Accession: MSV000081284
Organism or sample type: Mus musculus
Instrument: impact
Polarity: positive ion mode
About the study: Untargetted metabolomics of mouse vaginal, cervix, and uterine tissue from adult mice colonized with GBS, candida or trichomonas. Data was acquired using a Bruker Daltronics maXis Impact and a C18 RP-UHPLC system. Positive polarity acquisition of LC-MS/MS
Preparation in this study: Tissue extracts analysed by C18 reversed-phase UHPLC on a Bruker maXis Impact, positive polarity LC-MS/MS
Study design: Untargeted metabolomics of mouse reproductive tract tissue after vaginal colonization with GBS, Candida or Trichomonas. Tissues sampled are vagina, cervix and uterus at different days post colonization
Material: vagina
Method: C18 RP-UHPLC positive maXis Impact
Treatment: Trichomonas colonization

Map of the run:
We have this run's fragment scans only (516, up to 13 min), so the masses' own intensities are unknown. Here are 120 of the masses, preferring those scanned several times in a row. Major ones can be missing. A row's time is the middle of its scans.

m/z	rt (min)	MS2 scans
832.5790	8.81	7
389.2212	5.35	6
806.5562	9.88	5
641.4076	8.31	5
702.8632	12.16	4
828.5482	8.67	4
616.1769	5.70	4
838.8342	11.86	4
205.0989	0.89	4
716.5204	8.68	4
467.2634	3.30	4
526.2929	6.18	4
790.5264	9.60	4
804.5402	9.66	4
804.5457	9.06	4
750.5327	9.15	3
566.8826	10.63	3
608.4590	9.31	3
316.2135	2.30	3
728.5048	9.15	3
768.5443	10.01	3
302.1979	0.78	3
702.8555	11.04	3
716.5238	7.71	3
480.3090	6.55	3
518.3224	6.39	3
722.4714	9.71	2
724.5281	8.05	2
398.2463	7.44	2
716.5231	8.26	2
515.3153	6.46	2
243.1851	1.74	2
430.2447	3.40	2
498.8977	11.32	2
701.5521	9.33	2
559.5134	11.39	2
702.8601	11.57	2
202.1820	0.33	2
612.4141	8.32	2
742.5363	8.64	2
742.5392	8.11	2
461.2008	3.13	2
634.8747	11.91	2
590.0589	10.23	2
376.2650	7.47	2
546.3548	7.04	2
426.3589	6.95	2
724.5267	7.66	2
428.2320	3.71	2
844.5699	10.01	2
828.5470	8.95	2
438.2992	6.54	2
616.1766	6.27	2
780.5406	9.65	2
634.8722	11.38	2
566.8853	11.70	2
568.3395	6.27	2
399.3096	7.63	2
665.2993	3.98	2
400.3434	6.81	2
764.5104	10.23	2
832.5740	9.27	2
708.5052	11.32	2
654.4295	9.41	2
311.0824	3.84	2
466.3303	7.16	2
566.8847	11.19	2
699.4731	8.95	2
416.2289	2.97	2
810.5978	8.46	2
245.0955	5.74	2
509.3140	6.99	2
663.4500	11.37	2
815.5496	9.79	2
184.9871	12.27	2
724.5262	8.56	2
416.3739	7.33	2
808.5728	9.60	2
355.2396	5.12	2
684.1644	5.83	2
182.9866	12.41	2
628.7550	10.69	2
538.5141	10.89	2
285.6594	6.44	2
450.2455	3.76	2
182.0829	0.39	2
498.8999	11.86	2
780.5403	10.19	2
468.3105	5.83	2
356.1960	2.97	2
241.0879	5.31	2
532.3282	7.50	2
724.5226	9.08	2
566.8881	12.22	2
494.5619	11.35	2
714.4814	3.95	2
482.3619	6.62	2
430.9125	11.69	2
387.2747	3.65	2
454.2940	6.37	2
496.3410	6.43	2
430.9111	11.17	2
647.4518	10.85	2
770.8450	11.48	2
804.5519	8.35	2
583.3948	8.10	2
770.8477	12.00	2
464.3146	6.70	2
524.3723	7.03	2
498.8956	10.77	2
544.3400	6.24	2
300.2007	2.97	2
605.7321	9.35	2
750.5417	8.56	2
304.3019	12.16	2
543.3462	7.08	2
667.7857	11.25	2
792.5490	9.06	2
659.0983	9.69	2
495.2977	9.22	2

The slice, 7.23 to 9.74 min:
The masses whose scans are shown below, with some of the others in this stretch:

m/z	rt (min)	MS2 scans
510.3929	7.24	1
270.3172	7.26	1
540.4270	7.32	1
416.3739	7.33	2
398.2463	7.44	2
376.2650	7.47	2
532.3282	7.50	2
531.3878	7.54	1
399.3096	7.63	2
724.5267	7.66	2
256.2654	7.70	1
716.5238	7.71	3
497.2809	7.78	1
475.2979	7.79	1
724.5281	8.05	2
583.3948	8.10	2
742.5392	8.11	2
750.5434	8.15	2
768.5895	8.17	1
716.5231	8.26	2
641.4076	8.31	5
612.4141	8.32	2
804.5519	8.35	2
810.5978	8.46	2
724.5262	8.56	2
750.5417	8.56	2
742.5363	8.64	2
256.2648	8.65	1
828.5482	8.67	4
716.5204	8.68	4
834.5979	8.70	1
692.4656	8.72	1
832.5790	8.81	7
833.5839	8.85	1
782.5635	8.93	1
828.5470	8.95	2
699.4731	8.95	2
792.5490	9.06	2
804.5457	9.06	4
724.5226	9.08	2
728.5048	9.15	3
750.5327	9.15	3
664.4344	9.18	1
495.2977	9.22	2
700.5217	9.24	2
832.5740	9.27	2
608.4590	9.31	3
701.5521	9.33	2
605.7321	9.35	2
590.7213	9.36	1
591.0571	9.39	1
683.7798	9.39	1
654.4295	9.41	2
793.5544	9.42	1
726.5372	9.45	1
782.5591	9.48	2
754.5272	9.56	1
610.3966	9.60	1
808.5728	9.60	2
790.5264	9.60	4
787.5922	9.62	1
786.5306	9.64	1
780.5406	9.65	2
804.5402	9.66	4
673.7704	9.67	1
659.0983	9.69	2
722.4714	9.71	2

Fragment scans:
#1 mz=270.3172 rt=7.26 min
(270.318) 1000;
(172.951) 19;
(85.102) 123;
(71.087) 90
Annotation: Composition C18H40N+; not identified further. This scan alone may not settle the call. (p = 0.96).
Peak formulas, by exact mass: m/z 85.102 C6H13+; m/z 270.318 C18H40N+ (precursor)

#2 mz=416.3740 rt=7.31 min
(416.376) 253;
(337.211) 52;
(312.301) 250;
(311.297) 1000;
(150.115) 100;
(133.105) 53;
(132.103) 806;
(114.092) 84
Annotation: [M+H]+ of C24H49NO4; a weak lead is CCCCCCCCCCCCCCCCCC(=O)OCCN(CCO)CCO or something close to it. (p = 0.62). Class: Fatty Acyls.
Peak formulas, by exact mass: m/z 114.092 C6H12NO+; m/z 132.103 C6H14NO2+; m/z 150.115 C6H16NO3+; m/z 311.297 C20H39O2+; m/z 416.376 C24H50NO4+ (precursor)

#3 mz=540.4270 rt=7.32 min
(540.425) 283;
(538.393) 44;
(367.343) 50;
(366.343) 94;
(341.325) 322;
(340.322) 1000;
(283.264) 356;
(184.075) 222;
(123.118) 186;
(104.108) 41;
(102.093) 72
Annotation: Ion C31H58NO6+, likely [M+H]+ of C31H57NO6; structure open. (p = 0.80).
Peak formulas, by exact mass: m/z 102.093 C5H12NO+; m/z 104.108 C5H14NO+; m/z 123.118 C9H15+; m/z 283.264 C18H35O2+; m/z 340.322 C21H42NO2+; m/z 366.343 C23H44NO2+; m/z 540.425 C31H58NO6+ (precursor)
Candidates for C31H57NO6 [M+H]+, with the chance of each: CCCCCCCCCCCCCCCC(=O)OCCN1C(C)(C)CC(OC(=O)CCC(=O)O)CC1(C)C (in silico), p=23%; not listed, p=77%

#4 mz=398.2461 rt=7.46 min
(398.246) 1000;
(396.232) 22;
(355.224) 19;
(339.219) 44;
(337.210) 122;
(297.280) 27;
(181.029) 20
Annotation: Composition C26H33NNaO+; not identified further. This ion alone may not settle the call.

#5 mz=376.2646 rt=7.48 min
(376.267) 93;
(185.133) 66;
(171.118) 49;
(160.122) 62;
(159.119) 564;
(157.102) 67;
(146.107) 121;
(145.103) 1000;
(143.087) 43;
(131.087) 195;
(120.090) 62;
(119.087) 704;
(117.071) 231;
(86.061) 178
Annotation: Ion C26H34NO+, likely [M+H]+ of C26H33NO; structure open. (p = 0.88).
Peak formulas, by exact mass: m/z 86.061 C4H8NO+; m/z 117.071 C9H9+; m/z 119.087 C9H11+; m/z 131.087 C10H11+; m/z 143.087 C11H11+; m/z 145.103 C11H13+; m/z 157.102 C12H13+; m/z 159.119 C12H15+; m/z 171.118 C13H15+; m/z 376.267 C26H34NO+ (precursor)

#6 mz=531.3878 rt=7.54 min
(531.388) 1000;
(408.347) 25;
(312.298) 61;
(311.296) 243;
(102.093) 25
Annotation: Ion C27H56NaO8+, likely [M+Na]+ of C27H56O8; structure open. (p = 0.70). Class: Organooxygen compounds. This ion alone may not settle the call.
Peak formulas, by exact mass: m/z 311.296 C20H39O2+; m/z 531.388 C27H56NaO8+ (precursor)

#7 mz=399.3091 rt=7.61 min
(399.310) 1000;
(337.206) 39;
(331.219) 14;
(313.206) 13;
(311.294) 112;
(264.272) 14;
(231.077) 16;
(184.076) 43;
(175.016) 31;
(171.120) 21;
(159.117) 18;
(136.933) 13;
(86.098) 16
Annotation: Small ions: 171.120 C13H15+, 86.098 C5H12N+.

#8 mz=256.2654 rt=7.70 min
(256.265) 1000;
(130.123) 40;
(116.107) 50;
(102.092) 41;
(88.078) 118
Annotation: Composition C16H34NO+; not identified further. This scan alone may not settle the call.

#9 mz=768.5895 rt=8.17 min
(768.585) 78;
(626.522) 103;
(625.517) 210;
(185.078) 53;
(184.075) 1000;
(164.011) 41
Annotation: Likely the lipid PC O-36:4 (C44H82NO7P, [M+H]+). This scan alone may not settle the call. (p = 0.76).
Peak formulas, by exact mass: m/z 184.075 C5H15NO4P+

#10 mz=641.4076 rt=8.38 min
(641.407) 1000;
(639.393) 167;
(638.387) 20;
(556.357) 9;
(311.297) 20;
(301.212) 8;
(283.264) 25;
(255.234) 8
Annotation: Best ion formula, uncertain: C36H58NaO8+. This scan alone may not settle the call.

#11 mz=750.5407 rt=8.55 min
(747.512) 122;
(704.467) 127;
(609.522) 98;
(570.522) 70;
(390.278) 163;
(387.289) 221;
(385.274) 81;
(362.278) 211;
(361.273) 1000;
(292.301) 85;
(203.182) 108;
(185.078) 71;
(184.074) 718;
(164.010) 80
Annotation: Composition C43H77NO7P+; not identified further.

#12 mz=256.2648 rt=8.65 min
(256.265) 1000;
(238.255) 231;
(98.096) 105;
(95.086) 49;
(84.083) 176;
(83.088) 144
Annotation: Ion C16H34NO+, likely [M+H]+ of C16H33NO; structure open. (p = 0.82).
Peak formulas, by exact mass: m/z 95.086 C7H11+; m/z 98.096 C6H12N+; m/z 238.255 C16H32N+; m/z 256.265 C16H34NO+ (precursor)

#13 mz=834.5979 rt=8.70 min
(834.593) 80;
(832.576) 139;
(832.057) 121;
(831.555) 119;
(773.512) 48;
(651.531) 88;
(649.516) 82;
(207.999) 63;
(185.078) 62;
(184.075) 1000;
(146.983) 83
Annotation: Likely the lipid PC 40:6 (C48H84NO8P, [M+H]+). (p = 0.79).
Peak formulas, by exact mass: m/z 184.075 C5H15NO4P+

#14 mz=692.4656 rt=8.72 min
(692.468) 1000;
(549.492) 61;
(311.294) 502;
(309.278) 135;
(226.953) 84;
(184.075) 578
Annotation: Best ion formula, uncertain: C39H67NO7P+. This scan alone may not settle the call.

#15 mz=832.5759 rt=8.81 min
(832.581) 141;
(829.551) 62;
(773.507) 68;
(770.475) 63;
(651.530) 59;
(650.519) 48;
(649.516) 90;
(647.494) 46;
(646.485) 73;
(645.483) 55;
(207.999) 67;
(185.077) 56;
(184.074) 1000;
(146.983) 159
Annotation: Best ion formula, uncertain: C46H82NNaO8P+. The selected precursor is its M+2 isotope peak. (p = 0.61)

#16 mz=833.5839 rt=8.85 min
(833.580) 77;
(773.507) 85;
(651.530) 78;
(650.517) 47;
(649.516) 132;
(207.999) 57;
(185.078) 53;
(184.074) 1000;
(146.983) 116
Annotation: Tentatively the lipid PC 40:7 (C48H82NO8P, [M+H]+). The selected precursor is its M+1 isotope peak. (p = 0.66)

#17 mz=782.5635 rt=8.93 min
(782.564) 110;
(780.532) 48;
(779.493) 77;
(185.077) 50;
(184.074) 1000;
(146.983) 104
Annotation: Best ion formula, uncertain: C44H81NO8P+. (p = 0.70). Class: Glycerophospholipids.
Peak formulas, by exact mass: m/z 184.074 C5H15NO4P+

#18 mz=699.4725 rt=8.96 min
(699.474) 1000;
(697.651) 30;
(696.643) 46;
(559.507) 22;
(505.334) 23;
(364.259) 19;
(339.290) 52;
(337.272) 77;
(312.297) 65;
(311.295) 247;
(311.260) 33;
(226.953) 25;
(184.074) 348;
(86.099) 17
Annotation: Best ion formula, uncertain: C37H68N2O8P+.
Peak formulas, by exact mass: m/z 184.074 C5H15NO4P+; m/z 311.260 C19H35O3+; m/z 311.295 C20H39O2+; m/z 337.272 C16H37N2O5+; m/z 339.290 C21H39O3+; m/z 699.474 C37H68N2O8P+ (precursor)

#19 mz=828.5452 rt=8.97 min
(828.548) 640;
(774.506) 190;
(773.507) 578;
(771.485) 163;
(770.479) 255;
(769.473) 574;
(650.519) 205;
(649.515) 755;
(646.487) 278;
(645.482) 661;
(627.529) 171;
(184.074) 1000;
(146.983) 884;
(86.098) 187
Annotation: Neutral losses: C3H9N to 769.473. Small ions: 86.098 C5H12N+.

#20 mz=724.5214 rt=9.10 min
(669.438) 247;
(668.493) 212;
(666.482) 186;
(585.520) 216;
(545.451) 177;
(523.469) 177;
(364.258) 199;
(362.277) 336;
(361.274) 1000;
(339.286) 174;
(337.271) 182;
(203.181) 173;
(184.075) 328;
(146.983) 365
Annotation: Best ion formula, uncertain: C39H76NNaO7P+. This ion alone may not settle the call. (p = 0.86).
Peak formulas, by exact mass: m/z 146.983 C2H5NaO4P+; m/z 203.181 C15H23+; m/z 361.274 C21H38NaO3+

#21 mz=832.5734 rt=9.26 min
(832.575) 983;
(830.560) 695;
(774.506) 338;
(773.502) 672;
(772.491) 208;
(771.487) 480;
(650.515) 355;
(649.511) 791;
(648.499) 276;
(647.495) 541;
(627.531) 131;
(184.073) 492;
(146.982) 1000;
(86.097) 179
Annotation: Neutral losses: C3H9N to 773.502. Small ions: 86.097 C5H12N+.

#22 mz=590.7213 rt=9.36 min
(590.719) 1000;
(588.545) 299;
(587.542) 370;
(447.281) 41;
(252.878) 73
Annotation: Reads as inorganic or metal-containing ion. This scan alone may not settle the call. (p = 0.77)

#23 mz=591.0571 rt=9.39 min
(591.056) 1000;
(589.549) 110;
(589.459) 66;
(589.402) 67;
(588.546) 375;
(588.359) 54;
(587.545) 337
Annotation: Reads as inorganic or metal-containing ion. (p = 0.80)

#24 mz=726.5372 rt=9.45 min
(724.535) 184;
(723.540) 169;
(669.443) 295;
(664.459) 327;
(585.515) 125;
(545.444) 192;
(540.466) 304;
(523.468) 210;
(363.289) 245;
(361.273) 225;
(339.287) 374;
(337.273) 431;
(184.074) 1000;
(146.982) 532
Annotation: No annotation.

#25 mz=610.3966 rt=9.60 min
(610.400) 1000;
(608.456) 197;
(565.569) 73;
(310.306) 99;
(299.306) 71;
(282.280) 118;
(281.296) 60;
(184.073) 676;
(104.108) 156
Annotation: Best ion formula, uncertain: C35H58NNaO4P+. This scan alone may not settle the call.

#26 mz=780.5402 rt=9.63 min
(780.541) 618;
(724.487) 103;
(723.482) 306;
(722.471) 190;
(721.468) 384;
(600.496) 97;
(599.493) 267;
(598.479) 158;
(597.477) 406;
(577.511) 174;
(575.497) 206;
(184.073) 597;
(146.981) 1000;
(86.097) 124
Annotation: Neutral losses: C3H9N to 721.468. Small ions: 86.097 C5H12N+.

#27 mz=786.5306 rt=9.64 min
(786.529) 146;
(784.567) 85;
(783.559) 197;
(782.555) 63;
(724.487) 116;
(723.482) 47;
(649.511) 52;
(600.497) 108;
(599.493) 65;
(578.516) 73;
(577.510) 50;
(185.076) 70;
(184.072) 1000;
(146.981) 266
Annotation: Best ion formula, uncertain: C42H77NO10P+. This scan alone may not settle the call.

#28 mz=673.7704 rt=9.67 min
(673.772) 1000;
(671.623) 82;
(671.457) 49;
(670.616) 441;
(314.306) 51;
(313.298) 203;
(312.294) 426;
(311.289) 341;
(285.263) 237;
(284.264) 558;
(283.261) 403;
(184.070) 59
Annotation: Reads as inorganic or metal-containing ion. This scan alone may not settle the call. (p = 0.63)

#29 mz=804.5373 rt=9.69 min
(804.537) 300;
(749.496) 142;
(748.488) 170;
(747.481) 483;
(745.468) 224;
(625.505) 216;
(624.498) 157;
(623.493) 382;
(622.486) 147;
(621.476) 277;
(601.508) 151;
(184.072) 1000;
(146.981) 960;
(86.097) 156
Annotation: Neutral losses: C3H9N to 745.468. Small ions: 86.097 C5H12N+.

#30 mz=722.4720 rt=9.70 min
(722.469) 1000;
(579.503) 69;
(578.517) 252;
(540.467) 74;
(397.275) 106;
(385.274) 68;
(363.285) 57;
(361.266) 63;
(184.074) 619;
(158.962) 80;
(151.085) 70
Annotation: Formula candidates: C38H70NNaO8P+, score 0.42.

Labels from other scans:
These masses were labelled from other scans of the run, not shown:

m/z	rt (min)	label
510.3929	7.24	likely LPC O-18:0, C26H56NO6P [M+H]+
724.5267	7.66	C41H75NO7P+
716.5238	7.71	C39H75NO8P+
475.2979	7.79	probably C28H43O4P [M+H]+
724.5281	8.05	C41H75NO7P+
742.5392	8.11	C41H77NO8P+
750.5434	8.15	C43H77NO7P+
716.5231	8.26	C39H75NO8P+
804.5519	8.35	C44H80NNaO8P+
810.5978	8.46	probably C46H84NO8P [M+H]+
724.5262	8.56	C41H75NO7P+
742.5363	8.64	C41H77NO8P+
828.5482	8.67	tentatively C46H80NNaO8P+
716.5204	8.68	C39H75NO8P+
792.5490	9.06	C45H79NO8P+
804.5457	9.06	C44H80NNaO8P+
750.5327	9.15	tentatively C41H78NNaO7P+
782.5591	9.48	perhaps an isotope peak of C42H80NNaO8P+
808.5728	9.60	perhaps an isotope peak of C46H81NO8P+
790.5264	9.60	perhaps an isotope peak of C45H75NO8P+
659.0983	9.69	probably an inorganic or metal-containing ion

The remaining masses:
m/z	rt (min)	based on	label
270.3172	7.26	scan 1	probably C18H40N+
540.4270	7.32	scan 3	probably C31H57NO6 [M+H]+
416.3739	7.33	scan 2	tentatively CCCCCCCCCCCCCCCCCC(=O)OCCN(CCO)CCO or an isomer, C24H49NO4 [M+H]+, usually a lab contaminant
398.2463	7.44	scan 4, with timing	probably [M+Na]+ of the molecule that gives 376.2650 (C26H33NO)
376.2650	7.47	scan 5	probably C26H33NO [M+H]+
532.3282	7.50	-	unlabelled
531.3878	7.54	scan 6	probably C27H56O8 [M+Na]+
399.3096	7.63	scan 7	unlabelled
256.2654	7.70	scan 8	probably C16H34NO+
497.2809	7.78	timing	probably [M+Na]+ of the molecule that gives 475.2979 (C28H43O4P)
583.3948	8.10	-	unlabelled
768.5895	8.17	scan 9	likely PC O-36:4, C44H82NO7P [M+H]+
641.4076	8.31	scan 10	tentatively C36H58NaO8+
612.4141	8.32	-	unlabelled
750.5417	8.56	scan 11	probably C43H77NO7P+
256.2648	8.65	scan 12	probably C16H33NO [M+H]+
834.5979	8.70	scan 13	likely PC 40:6, C48H84NO8P [M+H]+
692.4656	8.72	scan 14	tentatively C39H67NO7P+
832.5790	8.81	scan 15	perhaps an isotope peak of C46H82NNaO8P+
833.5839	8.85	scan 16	perhaps an isotope peak of C48H83NO8P+
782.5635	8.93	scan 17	tentatively C44H81NO8P+
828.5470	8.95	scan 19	unlabelled
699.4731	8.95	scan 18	tentatively C37H68N2O8P+
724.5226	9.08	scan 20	tentatively C39H76NNaO7P+
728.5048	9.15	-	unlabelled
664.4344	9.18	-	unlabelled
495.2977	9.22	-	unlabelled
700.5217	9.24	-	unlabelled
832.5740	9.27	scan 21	unlabelled
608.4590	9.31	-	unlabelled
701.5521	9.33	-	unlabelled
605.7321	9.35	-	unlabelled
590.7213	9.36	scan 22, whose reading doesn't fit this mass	unlabelled
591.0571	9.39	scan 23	probably an inorganic or metal-containing ion
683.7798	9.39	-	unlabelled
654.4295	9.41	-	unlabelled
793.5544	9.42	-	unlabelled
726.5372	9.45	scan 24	unlabelled
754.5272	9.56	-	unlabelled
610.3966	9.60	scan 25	tentatively C35H58NNaO4P+
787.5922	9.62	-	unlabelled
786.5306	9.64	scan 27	tentatively C42H77NO10P+
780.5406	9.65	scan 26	unlabelled
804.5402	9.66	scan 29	unlabelled
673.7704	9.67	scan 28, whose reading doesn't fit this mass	unlabelled
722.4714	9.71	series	likely an ethoxylated polymer, in a series 44.026 Da apart in neutral mass

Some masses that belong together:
- At 7.47 min, 2 masses probably come from one molecule, C26H33NO: 376.2650 [M+H]+ and 398.2463 [M+Na]+.
- At 7.79 min, 2 masses probably come from one molecule, C28H43O4P: 475.2979 [M+H]+ and 497.2809 [M+Na]+.